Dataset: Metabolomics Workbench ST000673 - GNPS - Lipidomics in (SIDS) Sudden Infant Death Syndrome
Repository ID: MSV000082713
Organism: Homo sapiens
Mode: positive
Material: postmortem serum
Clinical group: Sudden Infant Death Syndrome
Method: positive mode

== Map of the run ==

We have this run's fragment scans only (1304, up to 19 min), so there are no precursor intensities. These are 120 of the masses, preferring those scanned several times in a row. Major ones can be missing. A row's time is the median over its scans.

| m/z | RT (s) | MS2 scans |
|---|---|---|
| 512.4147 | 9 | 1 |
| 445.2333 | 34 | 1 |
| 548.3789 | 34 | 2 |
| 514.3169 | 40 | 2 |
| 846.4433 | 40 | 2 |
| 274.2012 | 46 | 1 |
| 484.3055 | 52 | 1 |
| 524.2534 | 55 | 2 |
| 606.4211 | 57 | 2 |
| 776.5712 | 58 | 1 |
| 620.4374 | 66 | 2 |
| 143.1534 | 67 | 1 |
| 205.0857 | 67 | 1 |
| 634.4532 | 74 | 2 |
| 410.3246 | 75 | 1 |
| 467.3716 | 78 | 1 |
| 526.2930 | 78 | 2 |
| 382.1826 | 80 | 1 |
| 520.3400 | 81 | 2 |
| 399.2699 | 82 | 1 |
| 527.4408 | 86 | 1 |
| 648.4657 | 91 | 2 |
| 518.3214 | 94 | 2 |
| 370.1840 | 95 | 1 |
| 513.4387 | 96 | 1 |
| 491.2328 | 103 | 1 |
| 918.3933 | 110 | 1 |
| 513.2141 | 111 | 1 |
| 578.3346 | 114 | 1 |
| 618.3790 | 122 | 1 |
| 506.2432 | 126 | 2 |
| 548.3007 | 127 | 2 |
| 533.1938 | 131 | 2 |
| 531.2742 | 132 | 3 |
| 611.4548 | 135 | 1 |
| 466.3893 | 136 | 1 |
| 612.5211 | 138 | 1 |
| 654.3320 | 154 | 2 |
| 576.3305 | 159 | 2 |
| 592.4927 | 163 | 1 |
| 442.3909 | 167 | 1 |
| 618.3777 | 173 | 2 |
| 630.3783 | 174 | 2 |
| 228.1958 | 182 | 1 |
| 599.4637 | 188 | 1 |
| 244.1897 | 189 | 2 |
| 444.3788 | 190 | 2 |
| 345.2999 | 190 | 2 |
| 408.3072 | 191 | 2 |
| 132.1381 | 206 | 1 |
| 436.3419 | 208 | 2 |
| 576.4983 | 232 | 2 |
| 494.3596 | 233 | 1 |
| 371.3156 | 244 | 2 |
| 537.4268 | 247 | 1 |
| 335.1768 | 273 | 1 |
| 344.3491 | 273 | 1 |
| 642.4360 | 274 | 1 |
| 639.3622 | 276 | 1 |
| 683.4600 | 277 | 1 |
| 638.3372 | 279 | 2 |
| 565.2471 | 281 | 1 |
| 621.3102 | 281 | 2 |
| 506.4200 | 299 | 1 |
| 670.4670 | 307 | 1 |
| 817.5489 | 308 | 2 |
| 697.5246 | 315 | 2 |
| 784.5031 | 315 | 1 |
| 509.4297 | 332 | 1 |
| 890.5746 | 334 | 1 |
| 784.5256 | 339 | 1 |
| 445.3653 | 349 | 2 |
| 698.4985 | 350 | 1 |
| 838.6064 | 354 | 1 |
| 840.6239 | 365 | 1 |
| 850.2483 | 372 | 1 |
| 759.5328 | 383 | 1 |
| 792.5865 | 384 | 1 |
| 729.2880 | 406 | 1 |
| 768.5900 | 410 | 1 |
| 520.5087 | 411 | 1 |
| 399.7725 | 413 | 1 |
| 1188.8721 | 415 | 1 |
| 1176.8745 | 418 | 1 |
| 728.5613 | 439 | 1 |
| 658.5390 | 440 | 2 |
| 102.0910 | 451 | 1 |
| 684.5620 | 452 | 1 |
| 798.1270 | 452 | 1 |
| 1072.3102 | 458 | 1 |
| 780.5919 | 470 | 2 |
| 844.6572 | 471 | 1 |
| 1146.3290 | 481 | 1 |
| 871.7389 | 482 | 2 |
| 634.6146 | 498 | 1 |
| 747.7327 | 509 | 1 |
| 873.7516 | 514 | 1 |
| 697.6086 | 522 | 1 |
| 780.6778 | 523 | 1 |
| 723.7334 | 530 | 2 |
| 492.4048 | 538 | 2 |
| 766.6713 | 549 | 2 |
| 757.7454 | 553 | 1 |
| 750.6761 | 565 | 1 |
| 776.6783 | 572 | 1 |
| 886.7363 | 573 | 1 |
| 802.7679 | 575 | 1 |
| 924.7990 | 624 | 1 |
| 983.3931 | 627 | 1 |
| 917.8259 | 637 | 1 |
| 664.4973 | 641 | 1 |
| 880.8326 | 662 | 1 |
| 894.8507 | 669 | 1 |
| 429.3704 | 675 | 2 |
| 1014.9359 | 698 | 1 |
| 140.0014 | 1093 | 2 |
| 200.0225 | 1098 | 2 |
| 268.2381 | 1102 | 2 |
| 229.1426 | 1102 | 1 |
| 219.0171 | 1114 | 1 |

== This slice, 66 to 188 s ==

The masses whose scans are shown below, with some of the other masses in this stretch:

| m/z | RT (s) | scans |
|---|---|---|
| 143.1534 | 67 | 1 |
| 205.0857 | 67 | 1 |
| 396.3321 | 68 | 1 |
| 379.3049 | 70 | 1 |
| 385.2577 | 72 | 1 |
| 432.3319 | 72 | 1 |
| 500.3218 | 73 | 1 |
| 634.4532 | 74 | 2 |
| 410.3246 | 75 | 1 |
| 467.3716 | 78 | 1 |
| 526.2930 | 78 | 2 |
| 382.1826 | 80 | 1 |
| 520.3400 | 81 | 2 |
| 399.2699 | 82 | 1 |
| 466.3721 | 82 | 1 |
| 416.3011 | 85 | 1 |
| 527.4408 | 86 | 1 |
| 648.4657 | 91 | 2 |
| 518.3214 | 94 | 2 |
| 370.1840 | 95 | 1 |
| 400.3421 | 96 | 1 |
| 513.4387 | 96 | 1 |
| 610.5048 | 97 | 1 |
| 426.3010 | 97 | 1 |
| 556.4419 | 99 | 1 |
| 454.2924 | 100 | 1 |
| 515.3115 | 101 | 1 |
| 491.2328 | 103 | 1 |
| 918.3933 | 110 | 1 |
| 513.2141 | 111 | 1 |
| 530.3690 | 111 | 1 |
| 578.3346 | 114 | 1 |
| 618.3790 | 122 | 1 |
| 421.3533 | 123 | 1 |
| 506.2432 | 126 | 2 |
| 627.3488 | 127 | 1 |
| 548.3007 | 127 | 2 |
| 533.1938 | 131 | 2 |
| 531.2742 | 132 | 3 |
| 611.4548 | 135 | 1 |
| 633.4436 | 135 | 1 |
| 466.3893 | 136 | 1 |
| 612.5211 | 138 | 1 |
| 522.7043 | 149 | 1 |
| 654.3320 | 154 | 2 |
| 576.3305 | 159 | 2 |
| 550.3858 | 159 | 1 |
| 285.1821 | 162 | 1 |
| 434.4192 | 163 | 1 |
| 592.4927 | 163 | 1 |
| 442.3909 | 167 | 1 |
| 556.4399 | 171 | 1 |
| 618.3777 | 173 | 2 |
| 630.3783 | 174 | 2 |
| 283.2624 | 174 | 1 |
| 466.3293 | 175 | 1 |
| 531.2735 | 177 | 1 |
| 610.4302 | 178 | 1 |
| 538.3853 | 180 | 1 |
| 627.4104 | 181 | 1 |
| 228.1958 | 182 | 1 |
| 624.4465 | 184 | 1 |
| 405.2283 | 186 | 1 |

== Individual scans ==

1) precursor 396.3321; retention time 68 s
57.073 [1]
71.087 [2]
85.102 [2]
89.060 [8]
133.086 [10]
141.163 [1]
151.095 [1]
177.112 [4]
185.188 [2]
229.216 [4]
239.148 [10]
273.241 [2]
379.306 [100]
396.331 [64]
[M+NH4]+ of C20H42O6; a weak lead is 2-[2-[2-[2-(2-decoxyethoxy)ethoxy]ethoxy]ethoxy]ethanol, CCCCCCCCCCOCCOCCOCCOCCOCCO or something close to it. Confidence 0.51. Likely class: Organooxygen compounds.
Candidates for C20H42O6 [M+NH4]+, with the chance of each: 0.35 2-[2-[2-[2-(2-decoxyethoxy)ethoxy]ethoxy]ethoxy]ethanol, CCCCCCCCCCOCCOCCOCCOCCOCCO; 0.11 CC(C)CCCCCCCOCCOCCOCCOCCOCCO; 0.05 CCCCCCC(C)CCOCCOCCOCCOCCOCCO; 0.05 CCCCC(C)CCCCOCCOCCOCCOCCOCCO; 0.05 CCCCCCCC(C)COCCOCCOCCOCCOCCO; 0.39 something else
Fragment ions: 396.331 C20H46NO6+ (precursor); 379.306 C20H43O6+ (loss of NH3); 239.148 C10H23O6+; 133.086 C6H13O3+; 89.060 C4H9O2+

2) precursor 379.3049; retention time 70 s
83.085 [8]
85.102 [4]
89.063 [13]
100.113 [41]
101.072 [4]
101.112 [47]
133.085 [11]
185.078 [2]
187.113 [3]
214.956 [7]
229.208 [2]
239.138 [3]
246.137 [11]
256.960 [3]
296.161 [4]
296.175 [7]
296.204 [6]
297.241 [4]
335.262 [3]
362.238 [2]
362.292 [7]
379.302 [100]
Comes out with scan 1, and together they fit one molecule, C20H42O6, as [M+NH4]+ there and [M+H]+ here. Going by this scan only: Small ions: 85.102 C6H13+, 83.085 C6H11+. Formula: undetermined. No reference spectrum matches.

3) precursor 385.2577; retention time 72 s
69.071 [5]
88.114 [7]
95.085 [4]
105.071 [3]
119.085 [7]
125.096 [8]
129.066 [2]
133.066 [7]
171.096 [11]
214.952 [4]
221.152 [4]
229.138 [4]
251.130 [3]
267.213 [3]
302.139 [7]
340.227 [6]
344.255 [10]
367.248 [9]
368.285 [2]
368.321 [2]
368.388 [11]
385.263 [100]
Precursor loses H2O to 367.248. Small ions: 129.066 C5H9N2O2+, 119.085 C9H11+. Formula: undetermined. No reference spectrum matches.

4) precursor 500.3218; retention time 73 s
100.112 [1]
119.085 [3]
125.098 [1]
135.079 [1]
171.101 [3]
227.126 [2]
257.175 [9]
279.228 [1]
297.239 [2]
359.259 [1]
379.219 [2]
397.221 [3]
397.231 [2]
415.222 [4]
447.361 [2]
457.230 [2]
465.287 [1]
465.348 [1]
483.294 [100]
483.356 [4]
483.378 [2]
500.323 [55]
Ranked ion formulas (unconfirmed): C26H46NO8+, score 0.88. If right, neutral C26H42O8, [M+NH4]+. Under C26H46NO8+: fragments: 483.294 C26H43O8+, 257.175 C14H25O4+. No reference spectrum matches.

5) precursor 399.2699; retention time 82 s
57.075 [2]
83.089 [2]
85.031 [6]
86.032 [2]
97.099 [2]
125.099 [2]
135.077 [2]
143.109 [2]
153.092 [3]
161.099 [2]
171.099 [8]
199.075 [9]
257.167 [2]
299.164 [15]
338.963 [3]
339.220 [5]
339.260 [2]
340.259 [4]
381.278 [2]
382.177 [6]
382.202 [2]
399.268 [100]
Formula: undetermined. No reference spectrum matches.

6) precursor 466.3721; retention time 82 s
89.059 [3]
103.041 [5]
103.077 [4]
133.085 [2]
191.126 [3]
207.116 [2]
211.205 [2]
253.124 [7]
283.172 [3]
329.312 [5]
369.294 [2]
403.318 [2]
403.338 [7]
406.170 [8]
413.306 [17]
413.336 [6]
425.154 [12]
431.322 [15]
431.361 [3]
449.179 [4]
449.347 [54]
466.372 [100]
Ion formula probably C24H52NO7+. This spectrum alone may not be enough to confirm it.

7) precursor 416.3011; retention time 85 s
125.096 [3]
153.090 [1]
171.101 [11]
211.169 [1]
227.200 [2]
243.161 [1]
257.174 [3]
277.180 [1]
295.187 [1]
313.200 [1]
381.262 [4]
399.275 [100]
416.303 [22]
Formula C22H38O6 ([M+NH4]+), rings plus double bonds: 4. No structure assigned.
Fragment ions: 416.303 C22H42NO6+ (precursor); 399.275 C22H39O6+ (loss of NH3); 381.262 C22H37O5+ (loss of H2O + NH3); 171.101 C9H15O3+

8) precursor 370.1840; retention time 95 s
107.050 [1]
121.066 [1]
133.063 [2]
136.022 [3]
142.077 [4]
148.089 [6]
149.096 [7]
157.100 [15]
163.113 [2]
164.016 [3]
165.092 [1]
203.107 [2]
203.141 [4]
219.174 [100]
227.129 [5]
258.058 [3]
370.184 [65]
Ion formula C22H28NO2S+; adduct and structure open. Confidence 0.93.
Fragment ions: 370.184 C22H28NO2S+ (precursor); 219.174 C15H23O+; 149.096 C10H13O+

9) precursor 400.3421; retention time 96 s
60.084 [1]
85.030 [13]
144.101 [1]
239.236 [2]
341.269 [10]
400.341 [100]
Lipid CAR 16:0 (C23H46NO4, [M]+), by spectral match.
Fragment ions: 400.341 C23H46NO4+ (precursor); 341.269 C20H37O4+ (loss of C3H9N); 239.236 C16H31O+; 144.101 C7H14NO2+

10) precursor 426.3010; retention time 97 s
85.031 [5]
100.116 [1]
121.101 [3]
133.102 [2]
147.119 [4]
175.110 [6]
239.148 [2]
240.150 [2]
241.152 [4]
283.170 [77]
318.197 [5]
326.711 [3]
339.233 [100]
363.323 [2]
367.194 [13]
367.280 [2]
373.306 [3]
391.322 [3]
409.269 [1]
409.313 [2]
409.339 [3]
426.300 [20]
Ion formula C27H40NO3+; adduct and structure open. Confidence 0.94.
Fragment ions: 426.300 C27H40NO3+ (precursor); 339.233 C23H31O2+ (loss of C4H9NO); 283.170 C19H23O2+

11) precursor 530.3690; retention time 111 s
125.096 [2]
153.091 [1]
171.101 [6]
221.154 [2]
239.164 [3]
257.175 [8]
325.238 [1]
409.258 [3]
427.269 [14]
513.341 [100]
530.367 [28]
Ion C28H52NO8+, likely [M+NH4]+ of C28H48O8; structure open. Confidence 0.84.
Candidates for C28H48O8 [M+NH4]+, with the chance of each: 0.14 CC1(C)COC(=O)CCCCCCCC(=O)OCC(C)(C)COC(=O)CCCCCCCC(=O)OC1 (in silico); 0.86 something else
Fragment ions: 530.367 C28H52NO8+ (precursor); 513.341 C28H49O8+ (loss of NH3); 427.269 C23H39O7+; 257.175 C14H25O4+; 171.101 C9H15O3+

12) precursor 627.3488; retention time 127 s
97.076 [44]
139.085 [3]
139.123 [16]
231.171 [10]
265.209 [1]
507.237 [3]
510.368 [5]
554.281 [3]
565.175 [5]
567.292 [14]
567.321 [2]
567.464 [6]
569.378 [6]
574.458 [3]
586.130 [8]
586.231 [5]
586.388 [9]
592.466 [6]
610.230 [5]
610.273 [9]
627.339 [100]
Small ions: 139.123 C8H15N2+, 97.076 C5H9N2+. Formula: undetermined. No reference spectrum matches.

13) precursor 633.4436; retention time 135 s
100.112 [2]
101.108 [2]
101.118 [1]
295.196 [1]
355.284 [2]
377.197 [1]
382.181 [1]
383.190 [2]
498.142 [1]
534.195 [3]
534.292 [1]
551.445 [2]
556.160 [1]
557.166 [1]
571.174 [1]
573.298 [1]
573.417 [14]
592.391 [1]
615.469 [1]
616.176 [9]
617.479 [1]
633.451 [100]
Small ions: 101.108 C5H13N2+, 100.112 C6H14N+. Formula: undetermined. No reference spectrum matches.

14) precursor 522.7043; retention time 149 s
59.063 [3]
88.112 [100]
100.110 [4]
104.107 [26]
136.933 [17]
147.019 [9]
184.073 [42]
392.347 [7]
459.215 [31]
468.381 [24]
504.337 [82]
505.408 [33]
Small ions: 104.107 C5H14NO+, 88.112 C5H14N+. Often a marker: 104.107 (choline); isomers are possible. Formula: undetermined. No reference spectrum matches.

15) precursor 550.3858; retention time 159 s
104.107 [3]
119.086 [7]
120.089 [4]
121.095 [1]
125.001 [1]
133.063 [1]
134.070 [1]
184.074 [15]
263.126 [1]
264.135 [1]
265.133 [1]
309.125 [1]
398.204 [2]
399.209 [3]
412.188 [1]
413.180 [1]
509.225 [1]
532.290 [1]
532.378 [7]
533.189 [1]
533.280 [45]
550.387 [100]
Fragments are those of a lysophosphatidylcholine. Mass fits LPC 20:1, C28H56NO7P, as [M+H]+. The chain is known only by its carbons and double bonds.
Fragment ions: 550.387 C28H57NO7P+ (precursor); 532.378 C28H55NO6P+ (loss of H2O); 184.074 C5H15NO4P+; 119.086 C9H11+; 104.107 C5H14NO+

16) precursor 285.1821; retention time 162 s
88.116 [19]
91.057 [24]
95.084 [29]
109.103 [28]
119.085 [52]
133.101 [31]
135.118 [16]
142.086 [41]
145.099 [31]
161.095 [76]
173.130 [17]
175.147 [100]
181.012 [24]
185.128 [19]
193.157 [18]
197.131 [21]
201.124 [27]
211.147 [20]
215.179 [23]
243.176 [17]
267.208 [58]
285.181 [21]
Ion formula probably C17H26NaO2+.

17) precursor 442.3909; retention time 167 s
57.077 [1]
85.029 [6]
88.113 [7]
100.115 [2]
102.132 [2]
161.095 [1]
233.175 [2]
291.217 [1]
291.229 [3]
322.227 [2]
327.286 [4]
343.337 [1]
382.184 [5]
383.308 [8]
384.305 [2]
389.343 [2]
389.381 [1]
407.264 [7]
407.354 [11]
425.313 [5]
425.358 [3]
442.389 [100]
Precursor loses H2O + NH3 to 407.354. Small ions: 88.113 C5H14N+, 85.029 C4H5O2+. Formula: undetermined. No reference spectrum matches.

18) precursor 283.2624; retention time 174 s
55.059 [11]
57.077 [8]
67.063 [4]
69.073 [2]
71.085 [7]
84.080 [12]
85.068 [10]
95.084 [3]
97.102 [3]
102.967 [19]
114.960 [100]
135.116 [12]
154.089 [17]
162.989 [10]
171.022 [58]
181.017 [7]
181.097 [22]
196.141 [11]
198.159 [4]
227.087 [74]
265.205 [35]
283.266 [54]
Small ions: 71.085 C5H11+. Formula: undetermined. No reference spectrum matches.

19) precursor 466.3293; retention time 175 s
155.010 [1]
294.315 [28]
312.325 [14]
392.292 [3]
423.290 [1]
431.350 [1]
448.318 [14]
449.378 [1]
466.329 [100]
Ion C23H49NO6P+, likely [M+H]+ of C23H48NO6P; structure open. Confidence 0.98.
Fragment ions: 466.329 C23H49NO6P+ (precursor); 448.318 C23H47NO5P+ (loss of H2O); 423.290 C21H44O6P+ (loss of C2H5N); 392.292 C20H43NO4P+ (loss of C3H6O2); 312.325 C20H42NO+; 294.315 C20H40N+

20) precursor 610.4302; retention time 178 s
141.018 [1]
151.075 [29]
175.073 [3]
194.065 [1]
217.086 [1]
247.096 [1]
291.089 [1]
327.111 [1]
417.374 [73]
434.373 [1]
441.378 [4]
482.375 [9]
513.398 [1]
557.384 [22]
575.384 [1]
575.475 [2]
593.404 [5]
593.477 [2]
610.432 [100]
Ion C34H60NO8+, likely [M+NH4]+ of C34H56O8; structure open. Confidence 1.00. Likely class: Prenol lipids.
Candidates for C34H56O8 [M+NH4]+, with the chance of each: 0.19 Cc1c(OC2OC(C(=O)O)C(O)C(O)C2O)cc2c(c1C)OC(C)(CCCC(C)CCCC(C)CCCC(C)C)CC2 (in silico); 0.81 something else
Fragment ions: 610.432 C34H60NO8+ (precursor); 593.404 C34H57O8+ (loss of NH3); 557.384 C34H53O6+ (loss of 2 H2O + NH3); 482.375 C32H50O3+•; 417.374 C28H49O2+; 151.075 C9H11O2+

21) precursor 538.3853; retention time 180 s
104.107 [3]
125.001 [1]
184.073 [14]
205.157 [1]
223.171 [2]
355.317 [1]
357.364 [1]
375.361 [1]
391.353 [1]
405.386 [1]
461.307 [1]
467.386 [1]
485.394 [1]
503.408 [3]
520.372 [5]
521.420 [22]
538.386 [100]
Fragments are those of a lysophosphatidylcholine. Mass fits LPC 19:0, C27H56NO7P, as [M+H]+.
Fragment ions: 538.386 C27H57NO7P+ (precursor); 467.386 C25H56O5P+ (loss of C2HNO2); 375.361 C26H47O+; 184.073 C5H15NO4P+; 104.107 C5H14NO+

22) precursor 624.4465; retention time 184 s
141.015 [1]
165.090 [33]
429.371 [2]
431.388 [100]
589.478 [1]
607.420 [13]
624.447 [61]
Ion C35H62NO8+, likely [M+NH4]+ of C35H58O8; structure open. Confidence 1.00. Likely class: Prenol lipids.
Candidates for C35H58O8 [M+NH4]+, with the chance of each: 0.23 Cc1c(C)c2c(c(C)c1OC1OC(C(=O)O)C(O)C(O)C1O)CCC(C)(CCCC(C)CCCC(C)CCCC(C)C)O2 (in silico); 0.77 something else
Fragment ions: 624.447 C35H62NO8+ (precursor); 607.420 C35H59O8+ (loss of NH3); 431.388 C29H51O2+

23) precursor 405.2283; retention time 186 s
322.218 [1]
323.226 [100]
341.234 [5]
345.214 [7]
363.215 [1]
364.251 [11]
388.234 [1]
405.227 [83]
Ranked ion formulas (unconfirmed): C24H29N4O2+, score 0.35. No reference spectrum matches.

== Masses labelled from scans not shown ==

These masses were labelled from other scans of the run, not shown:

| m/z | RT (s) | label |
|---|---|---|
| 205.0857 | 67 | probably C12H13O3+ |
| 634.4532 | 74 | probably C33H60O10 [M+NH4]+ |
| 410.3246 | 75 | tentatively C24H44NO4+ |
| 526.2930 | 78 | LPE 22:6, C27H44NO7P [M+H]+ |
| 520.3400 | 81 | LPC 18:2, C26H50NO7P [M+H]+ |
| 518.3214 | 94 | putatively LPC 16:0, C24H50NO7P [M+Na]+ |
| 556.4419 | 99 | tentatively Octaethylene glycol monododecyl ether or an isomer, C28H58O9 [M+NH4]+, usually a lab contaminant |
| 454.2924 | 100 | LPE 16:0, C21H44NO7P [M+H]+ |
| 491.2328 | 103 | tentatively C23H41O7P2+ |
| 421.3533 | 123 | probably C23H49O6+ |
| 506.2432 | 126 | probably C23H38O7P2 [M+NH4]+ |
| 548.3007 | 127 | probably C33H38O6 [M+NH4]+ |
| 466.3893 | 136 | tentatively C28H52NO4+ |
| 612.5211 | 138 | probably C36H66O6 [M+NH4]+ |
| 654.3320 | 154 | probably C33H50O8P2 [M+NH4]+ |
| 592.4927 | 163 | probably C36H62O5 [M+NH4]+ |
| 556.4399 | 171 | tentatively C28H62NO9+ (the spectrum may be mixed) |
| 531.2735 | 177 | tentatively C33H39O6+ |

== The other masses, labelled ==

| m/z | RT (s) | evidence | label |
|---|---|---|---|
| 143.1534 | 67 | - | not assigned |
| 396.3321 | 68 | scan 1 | tentatively 2-[2-[2-[2-(2-decoxyethoxy)ethoxy]ethoxy]ethoxy]ethanol or an isomer, C20H42O6 [M+NH4]+, usually a lab contaminant |
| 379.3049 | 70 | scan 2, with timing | probably [M+H]+ of the molecule that gives 396.3321 (C20H42O6), usually a lab contaminant |
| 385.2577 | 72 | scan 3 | not assigned |
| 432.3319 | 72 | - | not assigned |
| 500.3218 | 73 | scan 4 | not assigned |
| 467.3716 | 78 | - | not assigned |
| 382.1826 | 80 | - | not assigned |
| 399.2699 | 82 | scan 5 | not assigned |
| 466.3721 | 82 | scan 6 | tentatively C24H52NO7+ |
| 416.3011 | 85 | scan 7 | probably C22H38O6 [M+NH4]+ |
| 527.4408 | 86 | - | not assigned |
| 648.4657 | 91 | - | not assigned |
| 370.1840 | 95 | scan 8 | C22H28NO2S+ |
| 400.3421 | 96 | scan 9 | putatively CAR 16:0, C23H46NO4 [M]+ |
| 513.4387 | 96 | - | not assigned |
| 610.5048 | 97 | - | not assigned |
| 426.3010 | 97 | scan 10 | C27H40NO3+ |
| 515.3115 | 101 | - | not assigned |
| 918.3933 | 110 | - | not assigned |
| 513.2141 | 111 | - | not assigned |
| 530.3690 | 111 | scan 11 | probably C28H48O8 [M+NH4]+ |
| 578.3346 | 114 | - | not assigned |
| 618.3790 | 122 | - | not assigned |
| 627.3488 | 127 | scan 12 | not assigned |
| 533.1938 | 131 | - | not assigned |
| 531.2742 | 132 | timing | probably [M+H]+ of the molecule that gives 548.3007 (C33H38O6) |
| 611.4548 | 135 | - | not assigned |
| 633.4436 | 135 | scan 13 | not assigned |
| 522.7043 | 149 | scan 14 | not assigned |
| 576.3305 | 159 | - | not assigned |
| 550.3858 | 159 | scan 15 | LPC 20:1, C28H56NO7P [M+H]+ |
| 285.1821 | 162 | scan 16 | tentatively C17H26NaO2+ |
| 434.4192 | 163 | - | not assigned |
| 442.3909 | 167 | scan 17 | not assigned |
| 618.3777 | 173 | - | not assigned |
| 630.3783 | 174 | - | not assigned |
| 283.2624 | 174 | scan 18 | not assigned |
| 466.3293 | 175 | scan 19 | probably C23H48NO6P [M+H]+ |
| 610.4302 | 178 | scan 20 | probably C34H56O8 [M+NH4]+ |
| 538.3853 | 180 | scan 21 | LPC 19:0, C27H56NO7P [M+H]+ |
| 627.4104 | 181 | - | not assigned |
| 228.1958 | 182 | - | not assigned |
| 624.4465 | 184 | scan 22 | probably C35H58O8 [M+NH4]+ |
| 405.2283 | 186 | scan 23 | not assigned |

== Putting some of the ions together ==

- At 68 s, 2 masses probably come from one molecule, tentatively 2-[2-[2-[2-(2-decoxyethoxy)ethoxy]ethoxy]ethoxy]ethanol or an isomer (C20H42O6), usually a lab contaminant: 396.3321 [M+NH4]+ and 379.3049 [M+H]+.
- At 127 s, 2 masses probably come from one molecule, C33H38O6: 548.3007 [M+NH4]+ and 531.2742 [M+H]+.